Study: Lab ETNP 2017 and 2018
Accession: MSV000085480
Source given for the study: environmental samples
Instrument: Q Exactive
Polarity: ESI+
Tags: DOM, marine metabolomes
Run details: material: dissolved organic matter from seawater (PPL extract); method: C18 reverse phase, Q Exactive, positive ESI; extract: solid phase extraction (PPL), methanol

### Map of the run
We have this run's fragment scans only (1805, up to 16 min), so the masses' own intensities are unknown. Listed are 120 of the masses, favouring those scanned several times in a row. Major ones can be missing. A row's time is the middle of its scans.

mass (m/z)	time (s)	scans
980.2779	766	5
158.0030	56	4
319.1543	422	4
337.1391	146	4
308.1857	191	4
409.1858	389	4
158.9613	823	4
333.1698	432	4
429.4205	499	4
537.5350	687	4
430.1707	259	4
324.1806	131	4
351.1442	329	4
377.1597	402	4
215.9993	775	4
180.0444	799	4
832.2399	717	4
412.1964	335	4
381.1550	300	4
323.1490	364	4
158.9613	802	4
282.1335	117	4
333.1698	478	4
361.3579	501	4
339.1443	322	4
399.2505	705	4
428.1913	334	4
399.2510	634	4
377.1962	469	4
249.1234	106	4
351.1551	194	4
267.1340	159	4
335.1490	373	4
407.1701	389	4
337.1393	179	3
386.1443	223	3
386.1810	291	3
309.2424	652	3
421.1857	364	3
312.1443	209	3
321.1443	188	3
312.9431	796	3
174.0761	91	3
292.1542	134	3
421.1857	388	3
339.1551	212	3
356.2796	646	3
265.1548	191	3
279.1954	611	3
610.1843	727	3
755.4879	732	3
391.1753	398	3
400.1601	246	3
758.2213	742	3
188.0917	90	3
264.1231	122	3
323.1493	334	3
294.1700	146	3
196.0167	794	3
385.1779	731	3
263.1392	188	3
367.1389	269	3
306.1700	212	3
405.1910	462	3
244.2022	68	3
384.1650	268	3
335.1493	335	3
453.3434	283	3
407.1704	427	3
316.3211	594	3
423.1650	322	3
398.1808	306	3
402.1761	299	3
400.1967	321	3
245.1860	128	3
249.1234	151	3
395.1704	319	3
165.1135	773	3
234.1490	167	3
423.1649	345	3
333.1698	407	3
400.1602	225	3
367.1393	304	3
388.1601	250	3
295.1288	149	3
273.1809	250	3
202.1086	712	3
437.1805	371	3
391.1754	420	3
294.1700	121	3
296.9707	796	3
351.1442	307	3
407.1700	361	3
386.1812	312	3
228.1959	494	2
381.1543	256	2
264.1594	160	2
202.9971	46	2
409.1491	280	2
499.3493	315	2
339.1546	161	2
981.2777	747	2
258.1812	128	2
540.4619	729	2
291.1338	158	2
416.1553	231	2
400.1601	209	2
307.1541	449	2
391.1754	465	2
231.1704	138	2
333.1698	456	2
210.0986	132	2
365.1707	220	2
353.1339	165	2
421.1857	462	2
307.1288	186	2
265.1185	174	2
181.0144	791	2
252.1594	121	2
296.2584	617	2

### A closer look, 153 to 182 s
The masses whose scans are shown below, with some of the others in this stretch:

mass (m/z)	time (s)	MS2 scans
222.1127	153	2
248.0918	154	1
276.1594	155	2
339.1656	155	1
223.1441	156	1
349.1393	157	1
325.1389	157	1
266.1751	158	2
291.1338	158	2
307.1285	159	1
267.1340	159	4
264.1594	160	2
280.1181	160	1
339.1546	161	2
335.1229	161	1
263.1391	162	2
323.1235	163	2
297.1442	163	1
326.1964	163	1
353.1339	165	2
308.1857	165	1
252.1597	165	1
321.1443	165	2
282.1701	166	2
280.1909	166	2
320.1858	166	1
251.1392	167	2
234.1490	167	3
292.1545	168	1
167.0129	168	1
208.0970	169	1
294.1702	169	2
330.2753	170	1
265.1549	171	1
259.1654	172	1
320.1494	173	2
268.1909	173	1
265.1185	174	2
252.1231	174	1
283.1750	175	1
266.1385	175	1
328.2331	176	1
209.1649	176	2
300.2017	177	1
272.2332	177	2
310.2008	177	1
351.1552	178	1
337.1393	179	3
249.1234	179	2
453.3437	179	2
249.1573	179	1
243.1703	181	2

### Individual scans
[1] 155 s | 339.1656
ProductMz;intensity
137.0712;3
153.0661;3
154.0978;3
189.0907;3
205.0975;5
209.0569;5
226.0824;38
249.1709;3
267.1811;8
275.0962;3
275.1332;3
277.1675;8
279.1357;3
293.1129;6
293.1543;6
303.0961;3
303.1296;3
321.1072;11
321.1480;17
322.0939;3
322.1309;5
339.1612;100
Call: Fragments with one fitting formula: 154.0978 C7H12N3O+, 153.0661 C7H9N2O2+, 137.0712 C7H9N2O+.

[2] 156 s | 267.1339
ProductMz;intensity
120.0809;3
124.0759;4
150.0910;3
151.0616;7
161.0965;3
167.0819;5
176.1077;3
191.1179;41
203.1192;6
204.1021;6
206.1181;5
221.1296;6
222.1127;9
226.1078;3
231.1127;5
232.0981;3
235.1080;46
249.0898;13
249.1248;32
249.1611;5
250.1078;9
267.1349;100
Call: Ion C13H19N2O4+, likely [M+H]+ of C13H18N2O4; structure open.
Peak assignments: 120.0809 = C8H10N+; 124.0759 = C7H10NO+; 150.0910 = C9H12NO+; 161.0965 = C11H13O+; 167.0819 = C8H11N2O2+; 176.1077 = C11H14NO+ (C2H5NO3 lost); 191.1179 = C11H15N2O+ (C2H4O3 lost); 204.1021 = C12H14NO2+ (CH5NO2 lost); 206.1181 = C12H16NO2+ (CH3NO2 lost); 222.1127 = C12H16NO3+ (CH3NO lost); 226.1078 = C11H16NO4+ (C2H3N lost); 231.1127 = C13H15N2O2+ (2 H2O lost); 235.1080 = C12H15N2O3+ (CH4O lost); 250.1078 = C13H16NO4+ (NH3 lost); 267.1349 = precursor

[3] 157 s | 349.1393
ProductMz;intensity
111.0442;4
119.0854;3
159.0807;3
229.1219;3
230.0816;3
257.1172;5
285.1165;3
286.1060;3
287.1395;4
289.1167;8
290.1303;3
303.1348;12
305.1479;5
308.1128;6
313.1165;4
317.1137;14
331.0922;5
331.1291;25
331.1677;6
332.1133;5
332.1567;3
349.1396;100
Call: Ion C17H21N2O6+, likely [M+H]+ of C17H20N2O6; structure open.
Peak assignments: 111.0442 = C6H7O2+; 119.0854 = C9H11+; 159.0807 = C11H11O+; 229.1219 = C15H17O2+; 230.0816 = C13H12NO3+; 257.1172 = C16H17O3+ (CH4N2O3 lost); 287.1395 = C16H19N2O3+ (CH2O3 lost); 303.1348 = C16H19N2O4+ (CH2O2 lost); 308.1128 = C15H18NO6+ (C2H3N lost); 317.1137 = C16H17N2O5+ (CH4O lost); 331.1291 = C17H19N2O5+ (H2O lost); 332.1133 = C17H18NO6+ (NH3 lost); 349.1396 = precursor

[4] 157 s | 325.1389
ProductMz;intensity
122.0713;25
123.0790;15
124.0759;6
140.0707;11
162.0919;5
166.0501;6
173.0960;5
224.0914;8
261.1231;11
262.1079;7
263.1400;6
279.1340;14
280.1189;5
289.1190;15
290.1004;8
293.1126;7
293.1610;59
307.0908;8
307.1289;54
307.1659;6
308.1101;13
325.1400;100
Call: Composition C15H21N2O6+; not identified further.
Peak assignments: 140.0707 = C7H10NO2+; 162.0919 = C10H12NO+; 166.0501 = C8H8NO3+; 173.0960 = C12H13O+; 224.0914 = C11H14NO4+; 261.1231 = C14H17N2O3+ (CH2O2 + H2O lost); 262.1079 = C14H16NO4+ (CH5NO2 lost); 263.1400 = C14H19N2O3+ (CH2O3 lost); 279.1340 = C14H19N2O4+ (CH2O2 lost); 280.1189 = C14H18NO5+ (CH3NO lost); 289.1190 = C15H17N2O4+ (2 H2O lost); 293.1126 = C14H17N2O5+ (CH4O lost); 307.1289 = C15H19N2O5+ (H2O lost); 325.1400 = precursor

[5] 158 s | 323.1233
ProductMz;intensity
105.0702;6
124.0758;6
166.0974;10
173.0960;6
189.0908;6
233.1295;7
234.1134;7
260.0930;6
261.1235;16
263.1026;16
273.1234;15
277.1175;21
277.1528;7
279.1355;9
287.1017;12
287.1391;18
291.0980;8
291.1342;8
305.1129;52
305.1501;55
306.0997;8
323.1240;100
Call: Ion formula probably C15H19N2O6+.
Peak assignments: 105.0702 = C8H9+; 124.0758 = C7H10NO+; 173.0960 = C12H13O+; 189.0908 = C12H13O2+; 233.1295 = C13H17N2O2+ (C2H2O4 lost); 234.1134 = C13H16NO3+ (C2H3NO3 lost); 261.1235 = C14H17N2O3+ (CH2O3 lost); 263.1026 = C13H15N2O4+ (C2H4O2 lost); 277.1175 = C14H17N2O4+ (CH2O2 lost); 291.0980 = C14H15N2O5+ (CH4O lost); 305.1129 = C15H17N2O5+ (H2O lost); 323.1240 = precursor

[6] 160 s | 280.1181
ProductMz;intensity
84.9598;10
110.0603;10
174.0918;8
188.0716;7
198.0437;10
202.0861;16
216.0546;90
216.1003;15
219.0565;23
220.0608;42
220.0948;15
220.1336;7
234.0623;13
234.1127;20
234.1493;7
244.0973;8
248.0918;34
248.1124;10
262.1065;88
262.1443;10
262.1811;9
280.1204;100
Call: Ion formula probably C14H18NO5+.

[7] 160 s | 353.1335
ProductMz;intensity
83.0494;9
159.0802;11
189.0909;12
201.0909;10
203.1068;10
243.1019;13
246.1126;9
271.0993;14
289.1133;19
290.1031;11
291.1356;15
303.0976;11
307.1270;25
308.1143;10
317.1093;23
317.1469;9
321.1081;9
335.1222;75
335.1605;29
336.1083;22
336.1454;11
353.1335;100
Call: Composition C16H21N2O7+; not identified further. This scan alone may not settle the call.

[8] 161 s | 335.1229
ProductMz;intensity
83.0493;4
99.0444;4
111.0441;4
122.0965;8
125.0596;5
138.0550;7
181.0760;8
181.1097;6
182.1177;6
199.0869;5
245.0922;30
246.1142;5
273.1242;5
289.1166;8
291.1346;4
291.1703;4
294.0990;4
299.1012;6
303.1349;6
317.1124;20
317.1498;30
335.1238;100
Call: Ion formula probably C16H19N2O6+. This scan alone may not settle the call.
Peak assignments: 83.0493 = C5H7O+; 99.0444 = C5H7O2+; 111.0441 = C6H7O2+; 122.0965 = C8H12N+; 125.0596 = C7H9O2+; 138.0550 = C7H8NO2+; 181.0760 = C12H9N2+; 181.1097 = C10H15NO2+•; 182.1177 = C10H16NO2+; 199.0869 = C12H11N2O+; 245.0922 = C13H13N2O3+ (C3H6O3 lost); 273.1242 = C15H17N2O3+ (CH2O3 lost); 291.1346 = C15H19N2O4+ (CO2 lost); 317.1124 = C16H17N2O5+ (H2O lost); 335.1238 = precursor

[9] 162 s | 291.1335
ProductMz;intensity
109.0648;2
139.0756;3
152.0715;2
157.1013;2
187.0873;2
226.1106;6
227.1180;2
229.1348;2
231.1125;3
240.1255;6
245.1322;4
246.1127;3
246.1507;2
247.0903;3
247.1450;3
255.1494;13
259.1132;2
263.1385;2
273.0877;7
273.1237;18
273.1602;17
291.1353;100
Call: Ion formula probably C15H19N2O4+.

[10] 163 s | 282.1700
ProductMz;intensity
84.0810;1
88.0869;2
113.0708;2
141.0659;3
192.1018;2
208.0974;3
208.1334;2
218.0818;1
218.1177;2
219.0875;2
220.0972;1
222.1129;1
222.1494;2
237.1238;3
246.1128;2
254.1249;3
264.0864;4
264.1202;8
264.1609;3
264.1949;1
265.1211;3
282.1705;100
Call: Composition C15H24NO4+; not identified further. This scan alone may not settle the call.

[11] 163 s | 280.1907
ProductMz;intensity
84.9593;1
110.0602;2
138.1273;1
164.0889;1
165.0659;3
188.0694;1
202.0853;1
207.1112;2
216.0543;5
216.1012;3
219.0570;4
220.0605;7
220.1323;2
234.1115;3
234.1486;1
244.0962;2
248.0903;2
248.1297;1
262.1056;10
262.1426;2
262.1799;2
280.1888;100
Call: Mass differences fit H2O to 262.1799, C2H6O to 234.1486. Fragments with one fitting formula: 138.1273 C9H16N+, 110.0602 C6H8NO+.

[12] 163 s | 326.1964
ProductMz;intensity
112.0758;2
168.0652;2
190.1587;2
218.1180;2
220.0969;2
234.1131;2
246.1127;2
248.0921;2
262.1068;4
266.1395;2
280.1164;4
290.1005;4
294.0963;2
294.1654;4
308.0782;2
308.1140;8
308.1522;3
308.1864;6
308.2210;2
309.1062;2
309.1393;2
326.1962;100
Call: Reads as calcium adduct ion (CaC11H32N3O5+).

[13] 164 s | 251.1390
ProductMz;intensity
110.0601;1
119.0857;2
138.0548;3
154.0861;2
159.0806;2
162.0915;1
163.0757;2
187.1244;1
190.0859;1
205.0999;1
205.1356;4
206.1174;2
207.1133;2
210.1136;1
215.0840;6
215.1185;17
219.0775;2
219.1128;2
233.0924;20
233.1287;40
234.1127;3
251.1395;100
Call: Ion C13H19N2O3+, likely [M+H]+ of C13H18N2O3; structure open.
Peak assignments: 119.0857 = C9H11+; 138.0548 = C7H8NO2+; 163.0757 = C10H11O2+ (C3H8N2O lost); 206.1174 = C12H16NO2+ (CH3NO lost); 207.1133 = C11H15N2O2+ (C2H4O lost); 215.1185 = C13H15N2O+ (2 H2O lost); 219.1128 = C12H15N2O2+ (CH4O lost); 233.1287 = C13H17N2O2+ (H2O lost); 234.1127 = C13H16NO3+ (NH3 lost); 251.1395 = precursor

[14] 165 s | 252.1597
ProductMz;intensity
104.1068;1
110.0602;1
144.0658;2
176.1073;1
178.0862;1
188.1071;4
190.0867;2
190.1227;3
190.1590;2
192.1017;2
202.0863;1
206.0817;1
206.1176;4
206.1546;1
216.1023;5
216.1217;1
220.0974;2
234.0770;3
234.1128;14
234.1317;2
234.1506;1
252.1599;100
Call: Ion formula probably C14H22NO3+.

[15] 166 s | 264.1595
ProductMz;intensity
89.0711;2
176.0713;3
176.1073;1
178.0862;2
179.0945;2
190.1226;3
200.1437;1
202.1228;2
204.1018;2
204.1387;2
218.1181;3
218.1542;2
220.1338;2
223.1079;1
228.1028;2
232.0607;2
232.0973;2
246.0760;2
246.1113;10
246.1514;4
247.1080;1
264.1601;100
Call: Ion formula probably C15H22NO3+.
Peak assignments: 176.0713 = C10H10NO2+ (C5H12O lost); 176.1073 = C11H14NO+ (C4H8O2 lost); 178.0862 = C10H12NO2+ (C5H10O lost); 179.0945 = C10H13NO2+•; 190.1226 = C12H16NO+ (C3H6O2 lost); 200.1437 = C14H18N+ (CH2O2 + H2O lost); 202.1228 = C13H16NO+ (C2H6O2 lost); 204.1018 = C12H14NO2+ (C3H8O lost); 204.1387 = C13H18NO+ (C2H4O2 lost); 218.1181 = C13H16NO2+ (C2H6O lost); 218.1542 = C14H20NO+ (CH2O2 lost); 220.1338 = C13H18NO2+ (C2H4O lost); 264.1601 = precursor

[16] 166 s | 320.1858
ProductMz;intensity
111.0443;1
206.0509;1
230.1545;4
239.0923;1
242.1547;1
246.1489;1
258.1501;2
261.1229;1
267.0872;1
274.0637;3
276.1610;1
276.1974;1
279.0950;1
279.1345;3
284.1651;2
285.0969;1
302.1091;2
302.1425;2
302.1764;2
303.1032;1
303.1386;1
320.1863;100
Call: Composition C18H26NO4+; not identified further.

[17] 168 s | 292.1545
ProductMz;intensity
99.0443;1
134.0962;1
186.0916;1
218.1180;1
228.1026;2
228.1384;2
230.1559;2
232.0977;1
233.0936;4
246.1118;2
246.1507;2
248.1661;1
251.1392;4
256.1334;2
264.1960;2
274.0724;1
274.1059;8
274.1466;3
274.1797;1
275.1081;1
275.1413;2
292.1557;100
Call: Ion C16H22NO4+, likely [M+H]+ of C16H21NO4; structure open.

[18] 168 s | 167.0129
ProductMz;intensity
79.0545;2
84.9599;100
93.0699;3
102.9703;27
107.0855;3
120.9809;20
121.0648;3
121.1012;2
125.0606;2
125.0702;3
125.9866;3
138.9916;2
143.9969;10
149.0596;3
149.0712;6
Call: Reads as inorganic or metal-containing ion.

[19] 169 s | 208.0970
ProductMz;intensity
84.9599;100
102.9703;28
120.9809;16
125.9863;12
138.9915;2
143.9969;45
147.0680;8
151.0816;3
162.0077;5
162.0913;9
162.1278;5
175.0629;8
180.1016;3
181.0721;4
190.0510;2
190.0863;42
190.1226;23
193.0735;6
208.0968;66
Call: Ion formula probably C11H14NO3+. Another ion of the same compound would help confirm this. Much of the strong signal is not assigned to this ion.

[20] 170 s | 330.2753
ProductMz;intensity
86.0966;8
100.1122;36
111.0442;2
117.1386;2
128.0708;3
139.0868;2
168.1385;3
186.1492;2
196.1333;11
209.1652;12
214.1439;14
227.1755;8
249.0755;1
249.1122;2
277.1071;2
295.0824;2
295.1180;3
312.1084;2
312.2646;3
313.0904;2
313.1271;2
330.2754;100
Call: Ion C17H36N3O3+, likely [M+H]+ of C17H35N3O3; structure open.
Peak assignments: 86.0966 = C5H12N+; 100.1122 = C6H14N+; 111.0442 = C6H7O2+; 117.1386 = C6H17N2+; 128.0708 = C6H10NO2+; 139.0868 = C7H11N2O+; 168.1385 = C10H18NO+; 186.1492 = C10H20NO2+; 214.1439 = C11H20NO3+; 227.1755 = C12H23N2O2+; 312.2646 = C17H34N3O2+ (H2O lost); 330.2754 = precursor

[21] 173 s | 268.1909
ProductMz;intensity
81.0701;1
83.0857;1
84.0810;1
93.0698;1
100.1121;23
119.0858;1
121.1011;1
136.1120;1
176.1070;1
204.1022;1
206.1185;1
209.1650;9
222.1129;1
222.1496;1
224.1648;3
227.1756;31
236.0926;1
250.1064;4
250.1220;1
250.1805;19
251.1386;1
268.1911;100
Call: Ion formula probably C15H26NO3+. This scan alone may not settle the call.

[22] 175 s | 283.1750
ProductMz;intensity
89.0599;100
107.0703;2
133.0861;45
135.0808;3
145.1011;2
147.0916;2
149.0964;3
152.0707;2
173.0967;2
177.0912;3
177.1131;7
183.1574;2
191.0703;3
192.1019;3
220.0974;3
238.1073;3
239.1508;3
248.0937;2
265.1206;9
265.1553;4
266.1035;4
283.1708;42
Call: [M+H]+ of C12H26O7, probably Hexaethylene glycol, OCCOCCOCCOCCOCCOCCO. Class: Organooxygen compounds.
Peak assignments: 89.0599 = C4H9O2+ (piece *CCOCCO); 133.0861 = C6H13O3+ (piece *CCOCCOCCO); 177.1131 = C8H17O4+ (piece *CCOCCOCCOCCO)
Candidates for C12H26O7 [M+H]+, with the chance of each: Hexaethylene glycol, OCCOCCOCCOCCOCCOCCO 82%; not listed 18%

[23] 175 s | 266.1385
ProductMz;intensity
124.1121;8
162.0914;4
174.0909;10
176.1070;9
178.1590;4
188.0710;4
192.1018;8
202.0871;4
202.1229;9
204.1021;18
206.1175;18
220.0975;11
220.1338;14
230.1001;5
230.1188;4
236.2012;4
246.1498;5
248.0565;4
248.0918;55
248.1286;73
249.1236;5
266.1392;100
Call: Reads as calcium adduct ion (CaC11H25NO2Na+).

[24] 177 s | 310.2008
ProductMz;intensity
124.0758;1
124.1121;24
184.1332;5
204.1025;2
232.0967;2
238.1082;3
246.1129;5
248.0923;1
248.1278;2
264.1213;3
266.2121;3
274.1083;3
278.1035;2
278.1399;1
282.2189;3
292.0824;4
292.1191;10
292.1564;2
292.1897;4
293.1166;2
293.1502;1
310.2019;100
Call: Ion formula probably C17H28NO4+. This scan alone may not settle the call.
Peak assignments: 124.0758 = C7H10NO+; 124.1121 = C8H14N+; 184.1332 = C10H18NO2+; 238.1082 = C12H16NO4+ (C5H12 lost); 248.1278 = C14H18NO3+; 266.2121 = C16H28NO2+ (CO2 lost); 310.2019 = precursor

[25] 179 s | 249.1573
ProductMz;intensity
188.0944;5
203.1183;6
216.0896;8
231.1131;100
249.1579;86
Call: Ion formula probably C12H22N2NaO2+. Another ion of the same compound would help confirm this.

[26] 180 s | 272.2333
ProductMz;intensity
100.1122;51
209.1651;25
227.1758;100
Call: Ranked ion formulas (unconfirmed): C14H30N3O2+ 0.84. The first would be C14H29N3O2 as [M+H]+. If C14H30N3O2+: peaks explained: 227.1758 C12H23N2O2+, 209.1651 C12H21N2O+, 100.1122 C6H14N+. Mass differences fit C2H7N to 227.1758.

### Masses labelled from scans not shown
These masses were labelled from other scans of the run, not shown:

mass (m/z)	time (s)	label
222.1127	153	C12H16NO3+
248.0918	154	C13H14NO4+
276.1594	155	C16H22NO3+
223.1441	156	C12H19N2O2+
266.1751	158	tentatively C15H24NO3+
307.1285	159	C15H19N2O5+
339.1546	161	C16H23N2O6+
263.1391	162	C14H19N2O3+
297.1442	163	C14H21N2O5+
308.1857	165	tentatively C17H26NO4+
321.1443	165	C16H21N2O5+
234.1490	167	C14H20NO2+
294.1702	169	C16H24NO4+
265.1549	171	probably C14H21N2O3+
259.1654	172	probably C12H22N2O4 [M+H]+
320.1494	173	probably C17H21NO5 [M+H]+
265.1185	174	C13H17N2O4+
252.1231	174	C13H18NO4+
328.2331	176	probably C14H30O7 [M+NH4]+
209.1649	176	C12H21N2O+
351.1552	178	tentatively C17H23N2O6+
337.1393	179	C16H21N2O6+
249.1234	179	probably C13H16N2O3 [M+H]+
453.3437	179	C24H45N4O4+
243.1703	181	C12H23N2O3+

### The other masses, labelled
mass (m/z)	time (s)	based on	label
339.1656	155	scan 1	unassigned
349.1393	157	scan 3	probably C17H20N2O6 [M+H]+
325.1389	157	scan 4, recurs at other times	C15H21N2O6+ (perhaps background, or a peak's tail)
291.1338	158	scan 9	tentatively C15H19N2O4+
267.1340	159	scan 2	probably C13H18N2O4 [M+H]+
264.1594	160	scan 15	tentatively C15H22NO3+
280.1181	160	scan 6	tentatively C14H18NO5+
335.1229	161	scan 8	tentatively C16H19N2O6+
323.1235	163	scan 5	tentatively C15H19N2O6+
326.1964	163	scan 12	probably a calcium adduct ion
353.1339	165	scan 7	probably C16H21N2O7+
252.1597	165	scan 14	tentatively C14H22NO3+
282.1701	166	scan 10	probably C15H24NO4+
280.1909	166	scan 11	unassigned
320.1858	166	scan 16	probably C18H26NO4+
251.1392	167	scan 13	probably C13H18N2O3 [M+H]+
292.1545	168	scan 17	probably C16H21NO4 [M+H]+
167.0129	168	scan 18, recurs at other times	probably an inorganic or metal-containing ion (perhaps background, or a peak's tail)
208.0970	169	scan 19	tentatively C11H14NO3+ (the spectrum may be mixed)
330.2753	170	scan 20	probably C17H35N3O3 [M+H]+
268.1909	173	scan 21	tentatively C15H26NO3+
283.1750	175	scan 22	likely Hexaethylene glycol, C12H26O7 [M+H]+, usually a lab contaminant
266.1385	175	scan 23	probably a calcium adduct ion
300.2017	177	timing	probably [M+NH4]+ of the molecule that gives 283.1750 (likely Hexaethylene glycol), usually a lab contaminant
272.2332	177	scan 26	unassigned
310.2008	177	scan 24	tentatively C17H28NO4+
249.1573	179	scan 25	tentatively C12H22N2NaO2+

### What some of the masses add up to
- At 175 s, 2 masses probably come from one molecule, likely Hexaethylene glycol (C12H26O7), usually a lab contaminant: 283.1750 [M+H]+ and 300.2017 [M+NH4]+.